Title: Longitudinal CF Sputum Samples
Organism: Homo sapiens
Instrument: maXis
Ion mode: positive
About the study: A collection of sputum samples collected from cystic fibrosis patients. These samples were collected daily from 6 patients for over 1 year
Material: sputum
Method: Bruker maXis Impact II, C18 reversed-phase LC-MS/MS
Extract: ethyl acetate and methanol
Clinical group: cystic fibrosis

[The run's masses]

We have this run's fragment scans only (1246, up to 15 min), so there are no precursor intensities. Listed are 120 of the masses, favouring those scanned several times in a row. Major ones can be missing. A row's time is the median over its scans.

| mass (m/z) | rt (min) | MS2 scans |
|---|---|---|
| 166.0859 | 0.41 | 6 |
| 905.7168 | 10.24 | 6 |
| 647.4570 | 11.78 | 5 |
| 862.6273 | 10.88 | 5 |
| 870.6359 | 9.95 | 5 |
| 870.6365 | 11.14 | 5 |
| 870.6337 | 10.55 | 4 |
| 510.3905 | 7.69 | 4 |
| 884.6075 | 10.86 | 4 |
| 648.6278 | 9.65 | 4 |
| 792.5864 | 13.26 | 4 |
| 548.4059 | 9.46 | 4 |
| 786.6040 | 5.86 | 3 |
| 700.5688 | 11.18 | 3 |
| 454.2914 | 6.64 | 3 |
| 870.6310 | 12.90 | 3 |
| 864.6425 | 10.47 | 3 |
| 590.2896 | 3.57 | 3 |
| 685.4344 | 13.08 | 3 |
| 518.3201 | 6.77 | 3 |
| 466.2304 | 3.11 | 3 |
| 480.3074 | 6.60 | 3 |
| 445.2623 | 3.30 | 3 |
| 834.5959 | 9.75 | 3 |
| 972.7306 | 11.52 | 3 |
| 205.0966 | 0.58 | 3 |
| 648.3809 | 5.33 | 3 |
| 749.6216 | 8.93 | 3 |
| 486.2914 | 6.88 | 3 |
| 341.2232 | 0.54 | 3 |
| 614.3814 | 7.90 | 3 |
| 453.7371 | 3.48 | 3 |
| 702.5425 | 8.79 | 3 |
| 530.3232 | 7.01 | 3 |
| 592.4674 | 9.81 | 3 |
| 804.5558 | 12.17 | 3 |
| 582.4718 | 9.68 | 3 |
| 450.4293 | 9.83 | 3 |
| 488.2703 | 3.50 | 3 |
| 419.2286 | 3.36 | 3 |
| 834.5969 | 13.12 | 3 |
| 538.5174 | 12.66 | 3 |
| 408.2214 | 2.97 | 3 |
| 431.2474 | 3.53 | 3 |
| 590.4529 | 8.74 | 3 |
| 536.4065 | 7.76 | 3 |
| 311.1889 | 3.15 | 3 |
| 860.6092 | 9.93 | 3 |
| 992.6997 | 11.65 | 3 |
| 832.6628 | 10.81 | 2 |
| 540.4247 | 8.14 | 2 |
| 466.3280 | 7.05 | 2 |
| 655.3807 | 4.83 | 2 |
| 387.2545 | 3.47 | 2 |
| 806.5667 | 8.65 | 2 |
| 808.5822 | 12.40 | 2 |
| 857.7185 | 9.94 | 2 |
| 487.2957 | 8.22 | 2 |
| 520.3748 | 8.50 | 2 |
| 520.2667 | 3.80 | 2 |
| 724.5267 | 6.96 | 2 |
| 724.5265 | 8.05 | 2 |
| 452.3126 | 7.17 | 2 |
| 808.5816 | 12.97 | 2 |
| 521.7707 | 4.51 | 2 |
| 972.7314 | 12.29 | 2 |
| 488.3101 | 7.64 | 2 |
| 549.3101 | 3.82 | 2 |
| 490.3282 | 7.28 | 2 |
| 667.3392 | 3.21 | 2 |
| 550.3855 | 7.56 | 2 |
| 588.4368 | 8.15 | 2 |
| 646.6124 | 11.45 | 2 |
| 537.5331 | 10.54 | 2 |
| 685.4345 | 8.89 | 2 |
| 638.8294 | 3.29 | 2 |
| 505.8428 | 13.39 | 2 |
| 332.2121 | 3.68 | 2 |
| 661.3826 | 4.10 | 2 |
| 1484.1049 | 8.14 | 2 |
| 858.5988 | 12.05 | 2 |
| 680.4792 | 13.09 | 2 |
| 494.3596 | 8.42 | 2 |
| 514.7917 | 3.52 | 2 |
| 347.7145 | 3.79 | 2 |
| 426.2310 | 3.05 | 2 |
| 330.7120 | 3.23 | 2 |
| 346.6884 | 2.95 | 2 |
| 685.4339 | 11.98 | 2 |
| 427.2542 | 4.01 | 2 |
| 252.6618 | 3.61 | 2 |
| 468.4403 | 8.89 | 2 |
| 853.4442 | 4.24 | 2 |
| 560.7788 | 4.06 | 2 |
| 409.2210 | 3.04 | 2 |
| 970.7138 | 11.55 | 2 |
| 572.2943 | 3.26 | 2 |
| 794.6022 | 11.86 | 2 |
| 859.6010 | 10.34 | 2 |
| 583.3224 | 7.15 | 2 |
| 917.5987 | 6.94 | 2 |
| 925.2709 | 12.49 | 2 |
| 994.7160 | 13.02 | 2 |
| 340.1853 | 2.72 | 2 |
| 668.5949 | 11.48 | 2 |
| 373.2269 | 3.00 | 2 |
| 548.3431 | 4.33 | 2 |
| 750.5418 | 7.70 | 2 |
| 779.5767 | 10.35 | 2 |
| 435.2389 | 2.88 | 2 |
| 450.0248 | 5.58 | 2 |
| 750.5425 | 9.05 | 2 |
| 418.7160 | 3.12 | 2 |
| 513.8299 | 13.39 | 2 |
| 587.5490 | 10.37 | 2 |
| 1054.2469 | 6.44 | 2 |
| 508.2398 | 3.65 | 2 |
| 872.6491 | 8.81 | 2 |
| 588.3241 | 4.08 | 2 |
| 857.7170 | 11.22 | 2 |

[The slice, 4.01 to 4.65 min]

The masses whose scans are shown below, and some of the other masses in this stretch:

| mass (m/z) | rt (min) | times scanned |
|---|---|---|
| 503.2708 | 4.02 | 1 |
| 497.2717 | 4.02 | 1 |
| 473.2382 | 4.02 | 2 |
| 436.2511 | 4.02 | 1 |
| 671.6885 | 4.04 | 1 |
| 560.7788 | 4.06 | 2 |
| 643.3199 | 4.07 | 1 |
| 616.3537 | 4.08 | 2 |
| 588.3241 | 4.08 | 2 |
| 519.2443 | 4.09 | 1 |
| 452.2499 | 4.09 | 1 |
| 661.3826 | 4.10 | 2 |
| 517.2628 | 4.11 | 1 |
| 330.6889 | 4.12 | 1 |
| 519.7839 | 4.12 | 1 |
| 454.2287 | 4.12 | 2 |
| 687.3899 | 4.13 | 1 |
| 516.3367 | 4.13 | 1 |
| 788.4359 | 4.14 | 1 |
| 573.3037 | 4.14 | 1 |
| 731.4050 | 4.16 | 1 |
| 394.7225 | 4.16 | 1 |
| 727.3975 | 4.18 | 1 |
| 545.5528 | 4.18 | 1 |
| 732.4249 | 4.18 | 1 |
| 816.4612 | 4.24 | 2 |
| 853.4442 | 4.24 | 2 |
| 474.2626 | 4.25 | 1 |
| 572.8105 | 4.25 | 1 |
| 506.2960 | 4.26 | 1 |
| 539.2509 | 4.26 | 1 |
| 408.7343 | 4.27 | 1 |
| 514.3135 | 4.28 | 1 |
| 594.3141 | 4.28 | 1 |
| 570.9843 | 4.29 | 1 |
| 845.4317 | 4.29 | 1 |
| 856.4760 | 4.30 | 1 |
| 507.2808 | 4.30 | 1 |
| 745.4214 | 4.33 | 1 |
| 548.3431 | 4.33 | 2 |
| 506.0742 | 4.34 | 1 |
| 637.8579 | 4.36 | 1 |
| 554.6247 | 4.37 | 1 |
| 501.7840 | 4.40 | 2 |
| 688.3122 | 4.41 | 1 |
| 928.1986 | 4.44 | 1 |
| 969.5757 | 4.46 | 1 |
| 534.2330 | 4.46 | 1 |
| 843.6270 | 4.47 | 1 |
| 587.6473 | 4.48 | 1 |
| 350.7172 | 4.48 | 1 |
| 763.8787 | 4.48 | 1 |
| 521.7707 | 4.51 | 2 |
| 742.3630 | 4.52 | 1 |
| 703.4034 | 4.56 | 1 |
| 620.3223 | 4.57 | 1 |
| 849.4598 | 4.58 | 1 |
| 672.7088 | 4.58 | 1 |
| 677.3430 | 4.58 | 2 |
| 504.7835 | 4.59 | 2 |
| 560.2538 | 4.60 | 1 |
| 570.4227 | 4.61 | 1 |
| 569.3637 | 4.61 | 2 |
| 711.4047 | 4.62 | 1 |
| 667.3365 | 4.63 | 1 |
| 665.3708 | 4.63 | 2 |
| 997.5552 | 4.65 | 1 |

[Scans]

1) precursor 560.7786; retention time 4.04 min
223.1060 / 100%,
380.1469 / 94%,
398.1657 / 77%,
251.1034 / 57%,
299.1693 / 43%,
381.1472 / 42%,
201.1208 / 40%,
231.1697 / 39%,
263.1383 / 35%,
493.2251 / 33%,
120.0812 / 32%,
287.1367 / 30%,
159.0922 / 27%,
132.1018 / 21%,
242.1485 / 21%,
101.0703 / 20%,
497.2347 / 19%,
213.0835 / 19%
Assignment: Low-mass fragments fit 132.1018 C6H14NO2+, 101.0703 C4H9N2O+.

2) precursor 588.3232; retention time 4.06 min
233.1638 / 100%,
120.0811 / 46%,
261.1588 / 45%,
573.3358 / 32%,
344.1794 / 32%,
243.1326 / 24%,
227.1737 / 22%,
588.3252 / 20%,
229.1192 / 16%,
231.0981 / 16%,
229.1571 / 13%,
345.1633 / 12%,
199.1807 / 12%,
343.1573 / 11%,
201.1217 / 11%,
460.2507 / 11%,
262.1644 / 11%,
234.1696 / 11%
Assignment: No confident match or formula.

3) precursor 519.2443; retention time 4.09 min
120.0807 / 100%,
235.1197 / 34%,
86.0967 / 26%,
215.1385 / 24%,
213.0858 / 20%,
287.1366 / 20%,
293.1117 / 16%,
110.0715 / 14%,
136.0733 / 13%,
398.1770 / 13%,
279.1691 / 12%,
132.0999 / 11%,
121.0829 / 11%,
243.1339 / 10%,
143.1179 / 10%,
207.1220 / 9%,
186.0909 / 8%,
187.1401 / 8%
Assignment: Low-mass fragments fit 143.1179 C7H15N2O+, 120.0807 C8H10N+, 86.0967 C5H12N+. Commonly read as 120.0807 (phenylalanine immonium), 86.0967 (leucine or isoleucine immonium), though other structures fit.

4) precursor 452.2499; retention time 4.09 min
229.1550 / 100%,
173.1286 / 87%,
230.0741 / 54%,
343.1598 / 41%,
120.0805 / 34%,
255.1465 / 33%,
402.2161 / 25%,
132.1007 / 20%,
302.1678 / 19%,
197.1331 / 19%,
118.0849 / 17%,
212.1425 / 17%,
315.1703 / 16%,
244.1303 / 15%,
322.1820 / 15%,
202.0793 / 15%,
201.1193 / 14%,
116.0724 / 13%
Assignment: Ion formula probably C20H38NO10+. The call may need more than this one scan.

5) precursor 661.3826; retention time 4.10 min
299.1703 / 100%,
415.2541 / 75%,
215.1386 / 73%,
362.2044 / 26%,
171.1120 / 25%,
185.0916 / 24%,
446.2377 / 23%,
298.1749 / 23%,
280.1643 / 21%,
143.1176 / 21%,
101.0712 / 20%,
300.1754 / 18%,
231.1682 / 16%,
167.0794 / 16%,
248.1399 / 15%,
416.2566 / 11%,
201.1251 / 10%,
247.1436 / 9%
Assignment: Low-mass fragments fit 171.1120 C8H15N2O2+, 143.1176 C7H15N2O+, 101.0712 C4H9N2O+.

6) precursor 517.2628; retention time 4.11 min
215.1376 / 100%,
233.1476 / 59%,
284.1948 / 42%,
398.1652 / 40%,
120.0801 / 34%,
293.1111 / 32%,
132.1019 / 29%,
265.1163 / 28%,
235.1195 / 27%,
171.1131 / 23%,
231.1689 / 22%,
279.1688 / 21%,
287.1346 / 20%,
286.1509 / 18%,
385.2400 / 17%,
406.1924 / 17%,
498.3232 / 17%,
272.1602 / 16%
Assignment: Ion formula probably C21H37N6O9+. The call may need more than this one scan.
Fragment ions:
m/z 120.0801 C8H10N+
m/z 132.1019 C6H14NO2+
m/z 171.1131 C8H15N2O2+
m/z 215.1376 C10H19N2O3+
m/z 231.1689 C11H23N2O3+
m/z 235.1195 C13H17NO3+•
m/z 272.1602 C12H22N3O4+
m/z 279.1688 C15H23N2O3+
m/z 286.1509 C11H20N5O4+
m/z 287.1346 C11H19N4O5+
m/z 385.2400 C13H33N6O7+ (C8H4O2 lost)
m/z 398.1652 C16H24N5O7+ (C5H13NO2 lost)
m/z 406.1924 C15H28N5O8+ (C6H9NO lost)

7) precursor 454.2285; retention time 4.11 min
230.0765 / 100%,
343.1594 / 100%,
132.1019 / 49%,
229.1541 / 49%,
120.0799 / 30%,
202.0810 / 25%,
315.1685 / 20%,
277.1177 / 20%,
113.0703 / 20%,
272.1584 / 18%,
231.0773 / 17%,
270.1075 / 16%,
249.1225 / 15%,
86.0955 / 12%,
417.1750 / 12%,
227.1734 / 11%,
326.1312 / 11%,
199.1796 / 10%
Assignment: Low-mass fragments fit 132.1019 C6H14NO2+, 120.0799 C8H10N+, 113.0703 C5H9N2O+, 86.0955 C5H12N+. Commonly read as 120.0799 (phenylalanine immonium), though other structures fit. Ranked ion formulas (unconfirmed): C20H32N5O7+ 0.09.

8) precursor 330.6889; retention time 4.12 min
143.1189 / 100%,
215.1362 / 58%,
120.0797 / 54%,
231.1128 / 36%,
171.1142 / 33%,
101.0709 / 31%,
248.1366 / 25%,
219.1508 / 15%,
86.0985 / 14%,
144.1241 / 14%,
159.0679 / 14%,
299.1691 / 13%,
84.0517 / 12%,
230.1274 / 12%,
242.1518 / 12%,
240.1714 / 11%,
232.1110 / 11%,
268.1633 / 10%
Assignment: Low-mass fragments fit 120.0797 C8H10N+, 101.0709 C4H9N2O+. Commonly read as 120.0797 (phenylalanine immonium), though other structures fit.

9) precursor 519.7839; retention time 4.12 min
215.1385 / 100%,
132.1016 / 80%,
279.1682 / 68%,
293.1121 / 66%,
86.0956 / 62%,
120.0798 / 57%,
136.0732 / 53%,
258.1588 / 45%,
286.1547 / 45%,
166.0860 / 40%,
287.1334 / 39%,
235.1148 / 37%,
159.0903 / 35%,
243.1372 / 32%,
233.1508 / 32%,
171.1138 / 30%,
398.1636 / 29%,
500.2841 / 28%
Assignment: Low-mass fragments fit 166.0860 C9H12NO2+, 132.1016 C6H14NO2+, 120.0798 C8H10N+, 86.0956 C5H12N+. Commonly read as 120.0798 (phenylalanine immonium), 86.0956 (leucine or isoleucine immonium), though other structures fit.

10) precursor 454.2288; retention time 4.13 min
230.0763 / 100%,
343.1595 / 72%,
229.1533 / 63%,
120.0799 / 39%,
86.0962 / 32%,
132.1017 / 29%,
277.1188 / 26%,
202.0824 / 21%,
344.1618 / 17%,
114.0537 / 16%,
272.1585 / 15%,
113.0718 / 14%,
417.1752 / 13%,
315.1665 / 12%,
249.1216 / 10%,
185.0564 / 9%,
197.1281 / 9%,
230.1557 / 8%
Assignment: Low-mass fragments fit 132.1017 C6H14NO2+, 120.0799 C8H10N+, 86.0962 C5H12N+. Commonly read as 120.0799 (phenylalanine immonium), though other structures fit.

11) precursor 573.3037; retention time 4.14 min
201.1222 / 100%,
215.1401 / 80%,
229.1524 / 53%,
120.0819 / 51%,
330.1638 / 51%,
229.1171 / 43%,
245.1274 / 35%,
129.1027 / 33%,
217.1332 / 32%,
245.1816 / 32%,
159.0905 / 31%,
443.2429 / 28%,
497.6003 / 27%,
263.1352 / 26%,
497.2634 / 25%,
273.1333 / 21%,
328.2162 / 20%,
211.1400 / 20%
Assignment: Low-mass fragments fit 159.0905 C10H11N2+. Commonly read as 159.0905 (tryptophan immonium), though other structures fit.

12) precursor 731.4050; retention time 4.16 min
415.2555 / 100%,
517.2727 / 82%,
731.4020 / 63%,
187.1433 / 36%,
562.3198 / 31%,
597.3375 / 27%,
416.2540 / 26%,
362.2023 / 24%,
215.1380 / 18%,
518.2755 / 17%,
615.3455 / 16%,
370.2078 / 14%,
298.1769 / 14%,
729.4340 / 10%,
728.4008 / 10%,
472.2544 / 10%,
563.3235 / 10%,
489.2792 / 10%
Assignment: Ion formula probably C35H55N8O9+. A better scan would help confirm this.
Fragment ions:
m/z 187.1433 C9H19N2O2+
m/z 215.1380 C10H19N2O3+
m/z 298.1769 C15H20N7+
m/z 362.2023 C14H28N5O6+
m/z 370.2078 C16H28N5O5+
m/z 415.2555 C20H31N8O2+
m/z 597.3375 C31H45N6O6+ (C4H10N2O3 lost)
m/z 731.4020 precursor

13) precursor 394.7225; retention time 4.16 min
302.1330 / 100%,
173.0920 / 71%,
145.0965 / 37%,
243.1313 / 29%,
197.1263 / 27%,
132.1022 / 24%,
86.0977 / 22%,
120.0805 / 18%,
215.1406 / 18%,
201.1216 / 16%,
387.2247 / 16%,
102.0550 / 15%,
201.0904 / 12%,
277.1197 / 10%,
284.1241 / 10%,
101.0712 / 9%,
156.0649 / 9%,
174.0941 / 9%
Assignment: Low-mass fragments fit 173.0920 C7H13N2O3+, 156.0649 C7H10NO3+, 145.0965 C6H13N2O2+, 120.0805 C8H10N+, 102.0550 C4H8NO2+, 101.0712 C4H9N2O+. Commonly read as 120.0805 (phenylalanine immonium), though other structures fit.

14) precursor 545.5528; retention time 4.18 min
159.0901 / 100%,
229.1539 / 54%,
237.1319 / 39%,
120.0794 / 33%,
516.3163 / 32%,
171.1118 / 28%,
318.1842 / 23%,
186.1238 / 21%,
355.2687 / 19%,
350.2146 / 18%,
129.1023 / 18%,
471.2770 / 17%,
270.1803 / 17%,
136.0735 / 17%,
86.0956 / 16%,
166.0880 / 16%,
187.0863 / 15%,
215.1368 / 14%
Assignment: Low-mass fragments fit 129.1023 C6H13N2O+, 86.0956 C5H12N+. Commonly read as 86.0956 (leucine or isoleucine immonium), though other structures fit.

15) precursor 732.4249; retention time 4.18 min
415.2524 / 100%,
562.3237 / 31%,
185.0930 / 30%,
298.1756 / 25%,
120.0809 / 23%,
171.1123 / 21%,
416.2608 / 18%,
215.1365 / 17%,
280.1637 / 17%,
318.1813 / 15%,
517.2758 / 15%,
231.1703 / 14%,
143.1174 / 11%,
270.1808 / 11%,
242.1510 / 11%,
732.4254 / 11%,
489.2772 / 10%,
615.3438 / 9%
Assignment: Ion C36H58N7O9+, likely [M+H]+ of C36H57N7O9; structure open. A better scan would help confirm this.
Fragment ions:
m/z 120.0809 C8H10N+
m/z 143.1174 C7H15N2O+
m/z 171.1123 C8H15N2O2+
m/z 231.1703 C11H23N2O3+
m/z 270.1808 C13H24N3O3+
m/z 280.1637 C14H22N3O3+
m/z 416.2608 C17H34N7O5+
m/z 732.4254 precursor

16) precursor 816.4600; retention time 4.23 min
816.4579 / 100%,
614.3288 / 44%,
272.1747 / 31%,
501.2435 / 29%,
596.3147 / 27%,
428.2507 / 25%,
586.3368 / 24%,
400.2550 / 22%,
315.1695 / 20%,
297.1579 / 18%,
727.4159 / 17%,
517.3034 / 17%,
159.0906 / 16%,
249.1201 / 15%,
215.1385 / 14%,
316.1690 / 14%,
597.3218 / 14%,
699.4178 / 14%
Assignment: Ion formula probably C39H62N9O10+.
Fragment ions:
m/z 159.0906 C10H11N2+
m/z 215.1385 C10H19N2O3+
m/z 249.1201 C9H13N8O+
m/z 272.1747 C16H22N3O+
m/z 297.1579 C18H21N2O2+
m/z 315.1695 C18H23N2O3+
m/z 428.2507 C20H30N9O2+
m/z 586.3368 C33H48NO8+
m/z 597.3218 C27H45N6O9+
m/z 699.4178 C35H55N8O7+ (C4H7NO3 lost)
m/z 727.4159 C39H53N9O5+•
m/z 816.4579 precursor

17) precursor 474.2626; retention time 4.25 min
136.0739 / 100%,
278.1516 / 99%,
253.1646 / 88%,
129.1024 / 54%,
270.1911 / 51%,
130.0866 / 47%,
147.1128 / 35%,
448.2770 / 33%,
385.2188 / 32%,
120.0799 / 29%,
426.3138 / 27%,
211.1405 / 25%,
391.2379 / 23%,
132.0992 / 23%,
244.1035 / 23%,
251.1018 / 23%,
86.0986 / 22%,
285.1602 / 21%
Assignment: Low-mass fragments fit 147.1128 C6H15N2O2+, 129.1024 C6H13N2O+, 120.0799 C8H10N+. Commonly read as 120.0799 (phenylalanine immonium), though other structures fit.

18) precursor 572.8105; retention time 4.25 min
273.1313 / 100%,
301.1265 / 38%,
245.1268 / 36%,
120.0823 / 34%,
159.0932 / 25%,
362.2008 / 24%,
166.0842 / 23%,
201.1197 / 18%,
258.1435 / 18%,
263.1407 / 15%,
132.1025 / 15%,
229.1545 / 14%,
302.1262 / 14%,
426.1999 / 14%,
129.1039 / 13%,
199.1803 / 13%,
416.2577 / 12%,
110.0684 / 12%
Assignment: Unassigned.

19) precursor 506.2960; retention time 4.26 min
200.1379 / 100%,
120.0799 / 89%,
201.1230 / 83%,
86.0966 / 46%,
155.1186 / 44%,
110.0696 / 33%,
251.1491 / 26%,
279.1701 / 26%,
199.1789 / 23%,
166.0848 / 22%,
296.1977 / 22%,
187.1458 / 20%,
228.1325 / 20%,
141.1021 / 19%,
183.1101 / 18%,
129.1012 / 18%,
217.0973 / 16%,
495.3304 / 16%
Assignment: Ion formula probably C25H40N5O6+.
Fragment ions:
m/z 86.0966 C5H12N+
m/z 120.0799 C8H10N+
m/z 129.1012 C6H13N2O+
m/z 141.1021 C7H13N2O+
m/z 183.1101 C7H13N5O+•
m/z 200.1379 C9H18N3O2+
m/z 201.1230 C9H17N2O3+
m/z 217.0973 C12H13N2O2+
m/z 228.1325 C10H18N3O3+
m/z 279.1701 C15H23N2O3+

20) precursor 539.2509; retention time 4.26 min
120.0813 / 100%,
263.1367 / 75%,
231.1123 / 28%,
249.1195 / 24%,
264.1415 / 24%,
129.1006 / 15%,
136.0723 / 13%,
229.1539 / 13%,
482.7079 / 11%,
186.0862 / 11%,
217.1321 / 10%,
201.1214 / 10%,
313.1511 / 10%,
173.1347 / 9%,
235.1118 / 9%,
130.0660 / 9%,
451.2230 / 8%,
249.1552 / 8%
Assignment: Ion formula probably C28H35N4O7+. A better scan would help confirm this.
Fragment ions:
m/z 120.0813 C8H10N+
m/z 186.0862 C7H12N3O3+
m/z 217.1321 C13H17N2O+
m/z 229.1539 C11H21N2O3+
m/z 231.1123 C13H15N2O2+
m/z 235.1118 C17H15O+
m/z 249.1552 C9H21N4O4+
m/z 313.1511 C15H23NO6+•
m/z 451.2230 C26H31N2O5+ (C2H4N2O2 lost)

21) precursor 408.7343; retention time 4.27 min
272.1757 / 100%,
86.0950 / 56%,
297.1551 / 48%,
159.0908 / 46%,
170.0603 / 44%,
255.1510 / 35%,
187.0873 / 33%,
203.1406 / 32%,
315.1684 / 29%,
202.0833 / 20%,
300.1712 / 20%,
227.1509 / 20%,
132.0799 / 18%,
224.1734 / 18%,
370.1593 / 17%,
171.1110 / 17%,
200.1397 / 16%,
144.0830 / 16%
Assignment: Low-mass fragments fit 159.0908 C10H11N2+, 132.0799 C9H10N+. Commonly read as 159.0908 (tryptophan immonium), though other structures fit.

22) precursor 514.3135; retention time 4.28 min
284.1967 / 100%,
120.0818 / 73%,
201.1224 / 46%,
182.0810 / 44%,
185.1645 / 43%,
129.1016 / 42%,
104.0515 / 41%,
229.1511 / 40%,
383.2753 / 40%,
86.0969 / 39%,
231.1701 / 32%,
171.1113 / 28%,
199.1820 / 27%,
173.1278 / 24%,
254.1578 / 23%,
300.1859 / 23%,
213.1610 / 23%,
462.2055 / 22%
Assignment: Low-mass fragments fit 173.1278 C8H17N2O2+, 129.1016 C6H13N2O+.

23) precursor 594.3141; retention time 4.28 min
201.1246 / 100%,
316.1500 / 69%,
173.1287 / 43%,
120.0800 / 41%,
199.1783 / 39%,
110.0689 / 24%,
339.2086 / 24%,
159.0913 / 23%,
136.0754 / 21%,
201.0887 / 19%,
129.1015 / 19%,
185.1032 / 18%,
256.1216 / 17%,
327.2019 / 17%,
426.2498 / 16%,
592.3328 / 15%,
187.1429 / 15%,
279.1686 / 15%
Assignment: Low-mass fragments fit 159.0913 C10H11N2+, 136.0754 C8H10NO+, 129.1015 C6H13N2O+, 120.0800 C8H10N+. Commonly read as 159.0913 (tryptophan immonium), 136.0754 (tyrosine immonium), 120.0800 (phenylalanine immonium), though other structures fit.

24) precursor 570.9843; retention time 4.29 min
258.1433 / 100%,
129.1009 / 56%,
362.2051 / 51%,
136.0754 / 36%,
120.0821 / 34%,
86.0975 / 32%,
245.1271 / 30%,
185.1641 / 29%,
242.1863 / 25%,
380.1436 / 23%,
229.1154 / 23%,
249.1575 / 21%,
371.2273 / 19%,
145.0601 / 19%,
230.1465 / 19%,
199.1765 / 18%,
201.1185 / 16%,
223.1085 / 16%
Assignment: Low-mass fragments fit 145.0601 C5H9N2O3+, 136.0754 C8H10NO+. Commonly read as 136.0754 (tyrosine immonium), though other structures fit.

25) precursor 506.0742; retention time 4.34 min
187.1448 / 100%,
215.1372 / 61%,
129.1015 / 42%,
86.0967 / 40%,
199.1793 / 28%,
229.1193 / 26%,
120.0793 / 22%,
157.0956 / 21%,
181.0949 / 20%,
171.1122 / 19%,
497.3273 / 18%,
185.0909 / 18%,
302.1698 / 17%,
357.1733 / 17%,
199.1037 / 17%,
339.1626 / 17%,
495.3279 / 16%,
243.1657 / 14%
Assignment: Low-mass fragments fit 171.1122 C8H15N2O2+, 129.1015 C6H13N2O+, 86.0967 C5H12N+. Commonly read as 86.0967 (leucine or isoleucine immonium), though other structures fit.

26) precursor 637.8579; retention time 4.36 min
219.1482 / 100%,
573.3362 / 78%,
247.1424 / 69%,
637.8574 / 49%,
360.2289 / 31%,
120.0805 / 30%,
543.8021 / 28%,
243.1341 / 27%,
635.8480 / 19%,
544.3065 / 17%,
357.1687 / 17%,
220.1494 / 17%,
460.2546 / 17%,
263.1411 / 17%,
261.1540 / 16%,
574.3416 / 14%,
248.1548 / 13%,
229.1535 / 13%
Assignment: Low-mass fragments fit 120.0805 C8H10N+. Commonly read as 120.0805 (phenylalanine immonium), though other structures fit.

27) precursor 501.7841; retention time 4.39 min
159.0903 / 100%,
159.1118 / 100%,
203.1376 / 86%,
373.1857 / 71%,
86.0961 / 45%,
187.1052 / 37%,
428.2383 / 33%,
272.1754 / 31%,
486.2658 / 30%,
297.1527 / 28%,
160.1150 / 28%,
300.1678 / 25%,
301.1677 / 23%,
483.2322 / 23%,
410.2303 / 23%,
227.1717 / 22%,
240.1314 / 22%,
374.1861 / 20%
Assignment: Low-mass fragments fit 86.0961 C5H12N+. Commonly read as 86.0961 (leucine or isoleucine immonium), though other structures fit.

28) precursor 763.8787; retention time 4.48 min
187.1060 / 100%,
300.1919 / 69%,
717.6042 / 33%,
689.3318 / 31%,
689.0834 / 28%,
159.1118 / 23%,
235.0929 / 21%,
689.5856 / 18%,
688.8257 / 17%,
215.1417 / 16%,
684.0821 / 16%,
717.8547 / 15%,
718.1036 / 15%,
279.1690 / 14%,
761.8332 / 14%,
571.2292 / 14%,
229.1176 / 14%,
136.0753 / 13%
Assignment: Low-mass fragments fit 136.0753 C8H10NO+.

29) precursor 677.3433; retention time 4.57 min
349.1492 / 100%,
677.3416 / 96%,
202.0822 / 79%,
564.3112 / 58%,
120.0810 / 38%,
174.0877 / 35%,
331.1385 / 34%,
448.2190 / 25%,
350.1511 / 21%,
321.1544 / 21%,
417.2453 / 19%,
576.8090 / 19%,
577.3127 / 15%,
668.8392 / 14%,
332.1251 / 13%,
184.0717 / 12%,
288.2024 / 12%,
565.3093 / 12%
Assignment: Low-mass fragments fit 120.0810 C8H10N+. Commonly read as 120.0810 (phenylalanine immonium), though other structures fit.

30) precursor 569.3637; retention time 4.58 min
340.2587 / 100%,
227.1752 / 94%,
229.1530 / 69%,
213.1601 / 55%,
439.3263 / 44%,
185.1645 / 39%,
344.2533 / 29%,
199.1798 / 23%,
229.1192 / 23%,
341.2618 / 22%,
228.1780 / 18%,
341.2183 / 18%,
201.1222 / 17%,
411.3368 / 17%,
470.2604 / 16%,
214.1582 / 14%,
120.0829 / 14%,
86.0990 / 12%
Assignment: Ion C27H49N6O7+, likely [M+H]+ of C27H48N6O7; structure open. A better scan would help confirm this.
Fragment ions:
m/z 185.1645 C10H21N2O+
m/z 199.1798 C11H23N2O+
m/z 201.1222 C9H17N2O3+
m/z 214.1582 C15H20N+
m/z 227.1752 C12H23N2O2+
m/z 229.1192 C11H13N6+
m/z 229.1530 C11H21N2O3+
m/z 340.2587 C18H34N3O3+
m/z 344.2533 C17H34N3O4+
m/z 439.3263 C23H43N4O4+ (C4H6N2O3 lost)
m/z 470.2604 C21H36N5O7+ (C6H13N lost)

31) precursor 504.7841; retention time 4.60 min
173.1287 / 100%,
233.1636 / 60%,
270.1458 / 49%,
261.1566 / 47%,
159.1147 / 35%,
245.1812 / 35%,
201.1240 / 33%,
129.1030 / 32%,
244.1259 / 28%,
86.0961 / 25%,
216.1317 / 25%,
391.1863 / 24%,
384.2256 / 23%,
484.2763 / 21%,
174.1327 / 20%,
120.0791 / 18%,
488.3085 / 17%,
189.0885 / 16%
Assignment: Low-mass fragments fit 86.0961 C5H12N+. Commonly read as 86.0961 (leucine or isoleucine immonium), though other structures fit.

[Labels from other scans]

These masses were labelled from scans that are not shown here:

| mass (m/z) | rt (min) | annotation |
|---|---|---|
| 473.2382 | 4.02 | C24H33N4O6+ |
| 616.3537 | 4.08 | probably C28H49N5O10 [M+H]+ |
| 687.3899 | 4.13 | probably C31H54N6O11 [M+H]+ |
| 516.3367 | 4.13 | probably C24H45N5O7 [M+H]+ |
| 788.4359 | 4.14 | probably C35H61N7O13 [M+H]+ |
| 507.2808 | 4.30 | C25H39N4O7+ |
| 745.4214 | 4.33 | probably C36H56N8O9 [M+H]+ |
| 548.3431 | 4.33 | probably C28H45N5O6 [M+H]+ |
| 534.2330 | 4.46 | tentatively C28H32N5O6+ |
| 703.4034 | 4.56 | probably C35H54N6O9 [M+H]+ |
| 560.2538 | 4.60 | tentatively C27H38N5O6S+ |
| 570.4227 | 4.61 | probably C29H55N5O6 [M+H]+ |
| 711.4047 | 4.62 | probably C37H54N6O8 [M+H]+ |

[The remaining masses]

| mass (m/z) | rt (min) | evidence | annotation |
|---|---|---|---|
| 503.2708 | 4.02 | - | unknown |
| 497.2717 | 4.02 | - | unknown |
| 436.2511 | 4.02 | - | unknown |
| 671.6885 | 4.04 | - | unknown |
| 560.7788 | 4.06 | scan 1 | unknown |
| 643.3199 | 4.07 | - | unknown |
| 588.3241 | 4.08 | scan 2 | unknown |
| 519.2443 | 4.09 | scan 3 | unknown |
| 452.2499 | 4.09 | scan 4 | tentatively C20H38NO10+ |
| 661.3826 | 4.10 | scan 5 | unknown |
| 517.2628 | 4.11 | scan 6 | tentatively C21H37N6O9+ |
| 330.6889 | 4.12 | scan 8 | unknown |
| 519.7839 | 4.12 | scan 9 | unknown |
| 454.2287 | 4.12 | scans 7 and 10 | unknown |
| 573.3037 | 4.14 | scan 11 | unknown |
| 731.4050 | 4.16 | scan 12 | tentatively C35H55N8O9+ |
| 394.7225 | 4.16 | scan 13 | unknown |
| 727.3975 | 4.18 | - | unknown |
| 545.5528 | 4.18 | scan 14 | unknown |
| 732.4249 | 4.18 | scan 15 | probably C36H57N7O9 [M+H]+ |
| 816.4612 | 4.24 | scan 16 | tentatively C39H62N9O10+ |
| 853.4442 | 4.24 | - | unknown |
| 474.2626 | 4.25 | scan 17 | unknown |
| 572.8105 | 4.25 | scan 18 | unknown |
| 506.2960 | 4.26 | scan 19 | tentatively C25H40N5O6+ |
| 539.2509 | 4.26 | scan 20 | tentatively C28H35N4O7+ |
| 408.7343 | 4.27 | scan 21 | unknown |
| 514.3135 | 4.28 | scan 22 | unknown |
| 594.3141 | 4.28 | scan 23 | unknown |
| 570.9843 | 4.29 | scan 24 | unknown |
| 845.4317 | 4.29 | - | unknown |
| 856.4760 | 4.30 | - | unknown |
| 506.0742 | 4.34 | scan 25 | unknown |
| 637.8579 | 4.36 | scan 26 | unknown |
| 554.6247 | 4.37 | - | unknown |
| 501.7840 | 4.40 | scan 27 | unknown |
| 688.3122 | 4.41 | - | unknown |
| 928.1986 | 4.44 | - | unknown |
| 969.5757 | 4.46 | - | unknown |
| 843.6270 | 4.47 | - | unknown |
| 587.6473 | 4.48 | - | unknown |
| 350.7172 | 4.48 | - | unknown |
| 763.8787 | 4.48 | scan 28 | unknown |
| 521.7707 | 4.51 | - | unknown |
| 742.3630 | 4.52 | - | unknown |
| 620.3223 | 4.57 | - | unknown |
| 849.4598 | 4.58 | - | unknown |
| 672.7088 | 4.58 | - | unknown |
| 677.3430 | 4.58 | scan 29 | unknown |
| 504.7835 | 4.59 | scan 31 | unknown |
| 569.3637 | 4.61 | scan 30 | probably C27H48N6O7 [M+H]+ |
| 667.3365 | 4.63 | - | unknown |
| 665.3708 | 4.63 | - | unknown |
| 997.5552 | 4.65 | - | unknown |